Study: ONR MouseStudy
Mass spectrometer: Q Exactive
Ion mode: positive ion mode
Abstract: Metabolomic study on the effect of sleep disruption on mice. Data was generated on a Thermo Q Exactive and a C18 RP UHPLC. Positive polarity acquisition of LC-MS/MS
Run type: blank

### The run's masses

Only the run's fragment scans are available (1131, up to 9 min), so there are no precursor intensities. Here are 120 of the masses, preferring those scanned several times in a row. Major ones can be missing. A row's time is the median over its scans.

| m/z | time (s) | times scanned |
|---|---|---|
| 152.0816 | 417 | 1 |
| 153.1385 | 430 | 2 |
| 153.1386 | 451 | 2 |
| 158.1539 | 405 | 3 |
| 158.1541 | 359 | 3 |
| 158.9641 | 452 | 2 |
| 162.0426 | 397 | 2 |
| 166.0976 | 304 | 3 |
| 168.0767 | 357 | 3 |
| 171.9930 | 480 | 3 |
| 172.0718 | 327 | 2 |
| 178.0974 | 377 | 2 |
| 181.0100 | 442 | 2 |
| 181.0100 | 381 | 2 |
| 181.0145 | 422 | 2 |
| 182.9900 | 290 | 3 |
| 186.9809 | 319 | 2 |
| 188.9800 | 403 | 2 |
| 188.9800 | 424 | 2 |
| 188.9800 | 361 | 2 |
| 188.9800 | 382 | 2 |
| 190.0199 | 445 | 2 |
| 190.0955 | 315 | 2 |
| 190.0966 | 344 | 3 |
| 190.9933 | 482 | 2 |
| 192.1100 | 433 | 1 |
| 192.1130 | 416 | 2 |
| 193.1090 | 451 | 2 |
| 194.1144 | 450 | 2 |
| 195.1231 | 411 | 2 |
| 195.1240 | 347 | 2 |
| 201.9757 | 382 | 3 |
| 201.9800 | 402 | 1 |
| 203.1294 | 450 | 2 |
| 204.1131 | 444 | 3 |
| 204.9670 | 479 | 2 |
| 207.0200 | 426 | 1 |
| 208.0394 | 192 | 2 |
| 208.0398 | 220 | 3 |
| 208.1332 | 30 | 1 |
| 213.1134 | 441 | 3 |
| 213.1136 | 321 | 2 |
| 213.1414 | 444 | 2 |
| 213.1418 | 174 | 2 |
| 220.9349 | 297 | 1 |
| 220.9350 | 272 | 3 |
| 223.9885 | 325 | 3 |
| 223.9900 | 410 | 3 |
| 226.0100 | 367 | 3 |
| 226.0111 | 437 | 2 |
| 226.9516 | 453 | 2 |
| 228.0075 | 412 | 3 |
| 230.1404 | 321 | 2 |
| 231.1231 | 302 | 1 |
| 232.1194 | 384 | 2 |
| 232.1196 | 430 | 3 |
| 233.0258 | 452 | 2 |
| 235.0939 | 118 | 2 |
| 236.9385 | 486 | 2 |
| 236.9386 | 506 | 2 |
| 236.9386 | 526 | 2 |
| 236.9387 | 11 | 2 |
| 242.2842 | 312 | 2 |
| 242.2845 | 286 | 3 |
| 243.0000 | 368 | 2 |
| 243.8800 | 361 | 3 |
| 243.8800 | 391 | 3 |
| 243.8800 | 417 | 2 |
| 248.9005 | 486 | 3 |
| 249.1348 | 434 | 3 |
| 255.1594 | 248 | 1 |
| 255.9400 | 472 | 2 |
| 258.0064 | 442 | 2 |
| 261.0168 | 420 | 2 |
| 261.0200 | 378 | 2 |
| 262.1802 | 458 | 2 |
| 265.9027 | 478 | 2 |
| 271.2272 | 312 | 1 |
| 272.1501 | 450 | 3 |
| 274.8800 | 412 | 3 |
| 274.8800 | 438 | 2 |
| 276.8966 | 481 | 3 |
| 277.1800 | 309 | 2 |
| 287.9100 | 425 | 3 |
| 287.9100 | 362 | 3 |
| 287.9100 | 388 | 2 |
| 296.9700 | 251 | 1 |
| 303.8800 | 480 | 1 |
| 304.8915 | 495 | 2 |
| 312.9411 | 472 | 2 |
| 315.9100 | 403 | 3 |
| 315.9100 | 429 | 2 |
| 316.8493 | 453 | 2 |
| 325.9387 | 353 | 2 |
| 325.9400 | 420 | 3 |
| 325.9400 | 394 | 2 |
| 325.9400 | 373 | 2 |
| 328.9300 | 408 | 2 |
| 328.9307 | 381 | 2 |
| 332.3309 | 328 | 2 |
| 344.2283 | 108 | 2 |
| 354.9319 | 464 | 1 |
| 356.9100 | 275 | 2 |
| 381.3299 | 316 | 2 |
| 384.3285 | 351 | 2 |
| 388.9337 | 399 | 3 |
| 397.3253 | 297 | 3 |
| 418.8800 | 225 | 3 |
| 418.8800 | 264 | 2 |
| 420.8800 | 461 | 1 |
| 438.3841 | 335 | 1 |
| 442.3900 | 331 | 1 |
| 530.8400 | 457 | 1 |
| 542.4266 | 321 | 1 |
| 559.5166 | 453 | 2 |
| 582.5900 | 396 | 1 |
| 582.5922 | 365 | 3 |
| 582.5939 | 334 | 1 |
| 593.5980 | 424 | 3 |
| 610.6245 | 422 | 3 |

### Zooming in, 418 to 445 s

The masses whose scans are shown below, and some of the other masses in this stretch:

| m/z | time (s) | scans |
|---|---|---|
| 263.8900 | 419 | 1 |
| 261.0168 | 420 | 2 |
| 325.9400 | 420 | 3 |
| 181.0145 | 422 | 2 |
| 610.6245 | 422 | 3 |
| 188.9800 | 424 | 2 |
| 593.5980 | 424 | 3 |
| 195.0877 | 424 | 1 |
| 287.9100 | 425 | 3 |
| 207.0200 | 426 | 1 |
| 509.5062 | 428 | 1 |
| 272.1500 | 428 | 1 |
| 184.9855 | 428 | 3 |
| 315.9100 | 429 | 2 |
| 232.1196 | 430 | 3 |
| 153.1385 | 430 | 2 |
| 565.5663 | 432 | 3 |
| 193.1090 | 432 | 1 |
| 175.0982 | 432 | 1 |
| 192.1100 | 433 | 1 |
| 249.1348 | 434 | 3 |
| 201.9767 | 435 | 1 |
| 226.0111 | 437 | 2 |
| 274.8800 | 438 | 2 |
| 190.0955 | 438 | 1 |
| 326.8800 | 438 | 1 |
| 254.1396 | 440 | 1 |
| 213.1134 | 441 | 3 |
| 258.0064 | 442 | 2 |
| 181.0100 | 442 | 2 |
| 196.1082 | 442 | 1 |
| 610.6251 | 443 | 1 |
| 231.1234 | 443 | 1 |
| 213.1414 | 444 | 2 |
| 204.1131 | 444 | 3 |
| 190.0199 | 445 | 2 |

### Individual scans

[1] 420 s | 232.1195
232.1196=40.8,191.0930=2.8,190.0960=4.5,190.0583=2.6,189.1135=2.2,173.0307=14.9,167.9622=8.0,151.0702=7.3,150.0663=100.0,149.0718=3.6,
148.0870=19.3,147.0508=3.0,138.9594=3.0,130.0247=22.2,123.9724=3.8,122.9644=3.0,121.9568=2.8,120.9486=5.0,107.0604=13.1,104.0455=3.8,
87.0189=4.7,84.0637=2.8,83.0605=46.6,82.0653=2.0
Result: Likely formula C11H13N5O ([M+H]+, ion C11H14N5O+). Confidence 0.84.
Peaks:
- m/z 83.0605 C4H7N2+ loss of C7H7N3O
- m/z 107.0604 C6H7N2+ loss of C5H7N3O
- m/z 148.0870 C8H10N3+ loss of C3H4N2O
- m/z 150.0663 C7H8N3O+ loss of C4H6N2
- m/z 232.1196 precursor

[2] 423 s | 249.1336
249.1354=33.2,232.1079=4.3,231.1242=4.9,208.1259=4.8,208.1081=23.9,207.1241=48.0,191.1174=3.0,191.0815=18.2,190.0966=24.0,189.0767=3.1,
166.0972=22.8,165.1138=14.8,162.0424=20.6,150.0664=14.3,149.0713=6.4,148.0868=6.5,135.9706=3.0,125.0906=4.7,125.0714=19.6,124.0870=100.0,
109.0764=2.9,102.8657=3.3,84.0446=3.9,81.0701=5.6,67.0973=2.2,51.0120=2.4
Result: Mass differences fit C2H2O to 207.1241. Ranked ion formulas (unconfirmed): C12H17N4O2+, score 0.83. If right, neutral C12H16N4O2, [M+H]+. Assuming C12H17N4O2+: assigned ions: 232.1079 C12H14N3O2+, 231.1242 C12H15N4O+, 208.1081 C10H14N3O2+, 207.1241 C10H15N4O+, 191.0815 C10H11N2O2+, 190.0966 C10H12N3O+, 166.0972 C8H12N3O+, 165.1138 C8H13N4+, 150.0664 C7H8N3O+, 149.0713 C8H9N2O+, 148.0868 C8H10N3+, 125.0714 C6H9N2O+, 124.0870 C6H10N3+, 81.0701 C6H9+. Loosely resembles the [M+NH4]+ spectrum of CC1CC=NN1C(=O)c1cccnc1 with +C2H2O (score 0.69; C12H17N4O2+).

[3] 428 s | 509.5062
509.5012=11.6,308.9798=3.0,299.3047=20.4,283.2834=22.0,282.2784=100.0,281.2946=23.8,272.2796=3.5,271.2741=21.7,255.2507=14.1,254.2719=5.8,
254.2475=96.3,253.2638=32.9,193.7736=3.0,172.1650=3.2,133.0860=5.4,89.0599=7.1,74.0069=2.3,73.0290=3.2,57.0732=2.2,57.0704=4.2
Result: Likely N-[2-(tetradecanoylamino)ethyl]hexadecanamide, CCCCCCCCCCCCCCCC(=O)NCCNC(=O)CCCCCCCCCCCCC or a close isomer (C32H64N2O2, [M+H]+). Confidence 0.78.
Peaks:
- m/z 57.0704 C4H9+
- m/z 253.2638 C16H33N2+
- m/z 254.2475 C16H32NO+
- m/z 271.2741 C16H35N2O+
- m/z 281.2946 C18H37N2+
- m/z 282.2784 C18H36NO+
- m/z 299.3047 C18H39N2O+
- m/z 509.5012 precursor

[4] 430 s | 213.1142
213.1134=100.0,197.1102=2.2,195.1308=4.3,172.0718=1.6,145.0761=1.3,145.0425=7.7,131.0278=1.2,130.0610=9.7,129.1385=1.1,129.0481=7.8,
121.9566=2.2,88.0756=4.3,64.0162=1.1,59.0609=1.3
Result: Not annotated.

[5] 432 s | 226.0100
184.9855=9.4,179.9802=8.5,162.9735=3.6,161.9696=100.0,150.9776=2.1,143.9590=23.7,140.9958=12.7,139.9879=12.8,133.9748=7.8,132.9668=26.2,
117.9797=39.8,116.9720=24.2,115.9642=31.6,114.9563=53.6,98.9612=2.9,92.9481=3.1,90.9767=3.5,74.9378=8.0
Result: Reads as inorganic or metal-containing ion. Confidence 0.80.

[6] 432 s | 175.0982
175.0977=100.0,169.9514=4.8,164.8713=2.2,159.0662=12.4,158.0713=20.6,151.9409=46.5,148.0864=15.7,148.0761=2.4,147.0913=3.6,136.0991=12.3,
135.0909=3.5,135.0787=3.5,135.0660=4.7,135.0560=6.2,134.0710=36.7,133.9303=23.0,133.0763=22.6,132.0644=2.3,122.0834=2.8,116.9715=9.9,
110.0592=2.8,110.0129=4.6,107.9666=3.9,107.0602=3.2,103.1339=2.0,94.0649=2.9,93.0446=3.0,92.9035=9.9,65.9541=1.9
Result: Tentative composition C9H11N4+. This scan alone may not settle the call. Confidence 0.84.
Peaks:
- m/z 93.0446 C5H5N2+ loss of C4H6N2
- m/z 94.0649 C6H8N+ loss of C3H3N3
- m/z 107.0602 C6H7N2+ loss of C3H4N2
- m/z 133.0763 C8H9N2+ loss of CH2N2
- m/z 134.0710 C7H8N3+ loss of C2H3N
- m/z 135.0660 C6H7N4+ loss of C3H4
- m/z 135.0909 C8H11N2+ loss of CN2
- m/z 148.0864 C8H10N3+ loss of HCN
- m/z 158.0713 C9H8N3+ loss of NH3
- m/z 159.0662 C8H7N4+ loss of CH4
- m/z 175.0977 precursor

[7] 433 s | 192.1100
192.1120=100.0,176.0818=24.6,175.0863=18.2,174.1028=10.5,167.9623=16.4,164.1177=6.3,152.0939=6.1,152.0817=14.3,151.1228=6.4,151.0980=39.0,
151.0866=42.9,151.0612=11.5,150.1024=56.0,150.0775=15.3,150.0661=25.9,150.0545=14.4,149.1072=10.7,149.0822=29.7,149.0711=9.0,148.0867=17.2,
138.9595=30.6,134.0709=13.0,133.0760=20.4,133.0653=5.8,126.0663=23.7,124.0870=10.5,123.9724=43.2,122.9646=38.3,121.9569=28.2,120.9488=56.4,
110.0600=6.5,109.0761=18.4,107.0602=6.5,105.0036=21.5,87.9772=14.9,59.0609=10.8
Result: No annotation.

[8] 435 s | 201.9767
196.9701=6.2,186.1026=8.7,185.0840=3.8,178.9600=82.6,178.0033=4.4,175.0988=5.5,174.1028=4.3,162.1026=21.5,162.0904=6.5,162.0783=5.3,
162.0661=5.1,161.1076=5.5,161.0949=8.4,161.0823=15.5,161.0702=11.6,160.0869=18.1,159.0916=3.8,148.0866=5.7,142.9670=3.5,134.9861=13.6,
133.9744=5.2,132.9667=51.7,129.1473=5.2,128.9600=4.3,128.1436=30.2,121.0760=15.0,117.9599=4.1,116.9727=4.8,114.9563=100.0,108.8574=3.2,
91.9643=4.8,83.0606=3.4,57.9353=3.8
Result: Reads as inorganic or metal-containing ion. Confidence 0.80.

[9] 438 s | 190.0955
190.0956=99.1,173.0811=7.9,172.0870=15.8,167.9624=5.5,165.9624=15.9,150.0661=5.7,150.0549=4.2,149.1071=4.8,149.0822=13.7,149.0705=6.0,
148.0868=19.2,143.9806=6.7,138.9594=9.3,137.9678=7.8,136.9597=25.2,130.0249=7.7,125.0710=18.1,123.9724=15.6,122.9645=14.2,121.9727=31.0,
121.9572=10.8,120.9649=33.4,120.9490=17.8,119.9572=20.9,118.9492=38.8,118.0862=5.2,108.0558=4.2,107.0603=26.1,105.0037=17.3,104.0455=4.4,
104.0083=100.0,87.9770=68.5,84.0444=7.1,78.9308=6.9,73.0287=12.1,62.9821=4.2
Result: No confident match or formula.

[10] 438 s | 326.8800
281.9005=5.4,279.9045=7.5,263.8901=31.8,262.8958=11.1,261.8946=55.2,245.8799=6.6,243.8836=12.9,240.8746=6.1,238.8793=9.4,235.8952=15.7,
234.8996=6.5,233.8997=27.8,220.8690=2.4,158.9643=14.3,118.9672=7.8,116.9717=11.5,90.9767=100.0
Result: Reads as inorganic or metal-containing ion. Confidence 0.80.

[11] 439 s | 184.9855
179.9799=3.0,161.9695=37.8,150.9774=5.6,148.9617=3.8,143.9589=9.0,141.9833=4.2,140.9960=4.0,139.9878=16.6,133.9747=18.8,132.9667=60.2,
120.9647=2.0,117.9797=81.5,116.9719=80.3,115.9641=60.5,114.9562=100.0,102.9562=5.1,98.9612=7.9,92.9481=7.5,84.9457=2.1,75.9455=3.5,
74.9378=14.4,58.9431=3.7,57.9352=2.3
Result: Reads as inorganic or metal-containing ion. Confidence 0.80.

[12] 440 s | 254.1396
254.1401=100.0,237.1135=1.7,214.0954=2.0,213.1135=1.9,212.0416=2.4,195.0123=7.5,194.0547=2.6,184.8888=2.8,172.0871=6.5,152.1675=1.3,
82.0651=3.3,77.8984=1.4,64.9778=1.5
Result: Mass differences fit NH3 to 237.1135.

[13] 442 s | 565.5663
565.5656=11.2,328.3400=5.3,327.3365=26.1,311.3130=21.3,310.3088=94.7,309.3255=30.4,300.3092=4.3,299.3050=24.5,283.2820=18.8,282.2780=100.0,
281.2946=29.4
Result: Likely N-[2-(hexadecanoylamino)ethyl]octadecanamide, CCCCCCCCCCCCCCCCCC(=O)NCCNC(=O)CCCCCCCCCCCCCCC or a close isomer (C36H72N2O2, [M+H]+). Confidence 0.73.
Peaks:
- m/z 281.2946 C18H37N2+
- m/z 282.2780 C18H36NO+
- m/z 299.3050 C18H39N2O+
- m/z 309.3255 C20H41N2+
- m/z 310.3088 C20H40NO+
- m/z 327.3365 C20H43N2O+
- m/z 565.5656 precursor

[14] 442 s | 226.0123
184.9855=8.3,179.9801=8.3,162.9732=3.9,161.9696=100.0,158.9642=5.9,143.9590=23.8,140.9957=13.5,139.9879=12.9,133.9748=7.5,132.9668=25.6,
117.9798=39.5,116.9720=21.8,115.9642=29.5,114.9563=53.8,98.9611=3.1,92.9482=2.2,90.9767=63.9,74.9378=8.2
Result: Reads as inorganic or metal-containing ion. Confidence 0.80.

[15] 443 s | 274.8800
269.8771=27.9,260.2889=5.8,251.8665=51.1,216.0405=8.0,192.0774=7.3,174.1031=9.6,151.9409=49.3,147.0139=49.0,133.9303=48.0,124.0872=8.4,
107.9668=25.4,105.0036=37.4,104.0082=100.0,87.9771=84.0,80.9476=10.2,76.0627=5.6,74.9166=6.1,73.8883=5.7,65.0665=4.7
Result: Reads as inorganic or metal-containing ion. Confidence 0.80.

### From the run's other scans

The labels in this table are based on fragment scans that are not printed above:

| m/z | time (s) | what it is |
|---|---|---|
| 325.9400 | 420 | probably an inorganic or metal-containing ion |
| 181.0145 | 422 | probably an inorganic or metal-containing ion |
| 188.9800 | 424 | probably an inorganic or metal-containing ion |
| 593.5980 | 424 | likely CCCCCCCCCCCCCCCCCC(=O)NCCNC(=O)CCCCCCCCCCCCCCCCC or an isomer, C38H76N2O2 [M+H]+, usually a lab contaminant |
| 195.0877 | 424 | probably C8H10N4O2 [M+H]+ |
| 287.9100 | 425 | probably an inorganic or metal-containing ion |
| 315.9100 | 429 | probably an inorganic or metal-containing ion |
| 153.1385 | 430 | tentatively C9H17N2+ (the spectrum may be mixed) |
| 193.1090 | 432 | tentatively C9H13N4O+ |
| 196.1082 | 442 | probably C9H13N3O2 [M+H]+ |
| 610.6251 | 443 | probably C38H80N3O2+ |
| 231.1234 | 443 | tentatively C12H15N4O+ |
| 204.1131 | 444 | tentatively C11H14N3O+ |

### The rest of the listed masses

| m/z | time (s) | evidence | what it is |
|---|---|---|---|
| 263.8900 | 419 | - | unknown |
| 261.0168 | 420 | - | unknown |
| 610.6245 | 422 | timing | probably [M+NH4]+ of the molecule that gives 593.5980 (C38H76N2O2), usually a lab contaminant |
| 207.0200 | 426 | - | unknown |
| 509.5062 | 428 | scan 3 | likely N-[2-(tetradecanoylamino)ethyl]hexadecanamide or an isomer, C32H64N2O2 [M+H]+, usually a lab contaminant |
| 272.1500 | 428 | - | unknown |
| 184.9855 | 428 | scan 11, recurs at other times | probably an inorganic or metal-containing ion (perhaps background, or a peak's tail) |
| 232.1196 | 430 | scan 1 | probably C11H13N5O [M+H]+ |
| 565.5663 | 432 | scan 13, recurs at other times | likely N-[2-(hexadecanoylamino)ethyl]octadecanamide or an isomer, C36H72N2O2 [M+H]+, usually a lab contaminant (perhaps background, or a peak's tail) |
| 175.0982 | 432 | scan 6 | tentatively C9H11N4+ |
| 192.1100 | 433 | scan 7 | unknown |
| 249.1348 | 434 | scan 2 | unknown |
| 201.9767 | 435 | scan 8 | probably an inorganic or metal-containing ion |
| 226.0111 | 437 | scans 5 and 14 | probably an inorganic or metal-containing ion |
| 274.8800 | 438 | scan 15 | probably an inorganic or metal-containing ion |
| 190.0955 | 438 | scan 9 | unknown |
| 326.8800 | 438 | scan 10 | probably an inorganic or metal-containing ion |
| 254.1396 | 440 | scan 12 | unknown |
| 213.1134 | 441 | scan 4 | unknown |
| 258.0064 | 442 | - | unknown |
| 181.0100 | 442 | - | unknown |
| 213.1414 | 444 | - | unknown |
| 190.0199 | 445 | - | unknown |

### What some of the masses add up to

- At 424 s, 2 masses probably come from one molecule, likely CCCCCCCCCCCCCCCCCC(=O)NCCNC(=O)CCCCCCCCCCCCCCCCC or an isomer (C38H76N2O2), usually a lab contaminant: 593.5980 [M+H]+ and 610.6245 [M+NH4]+.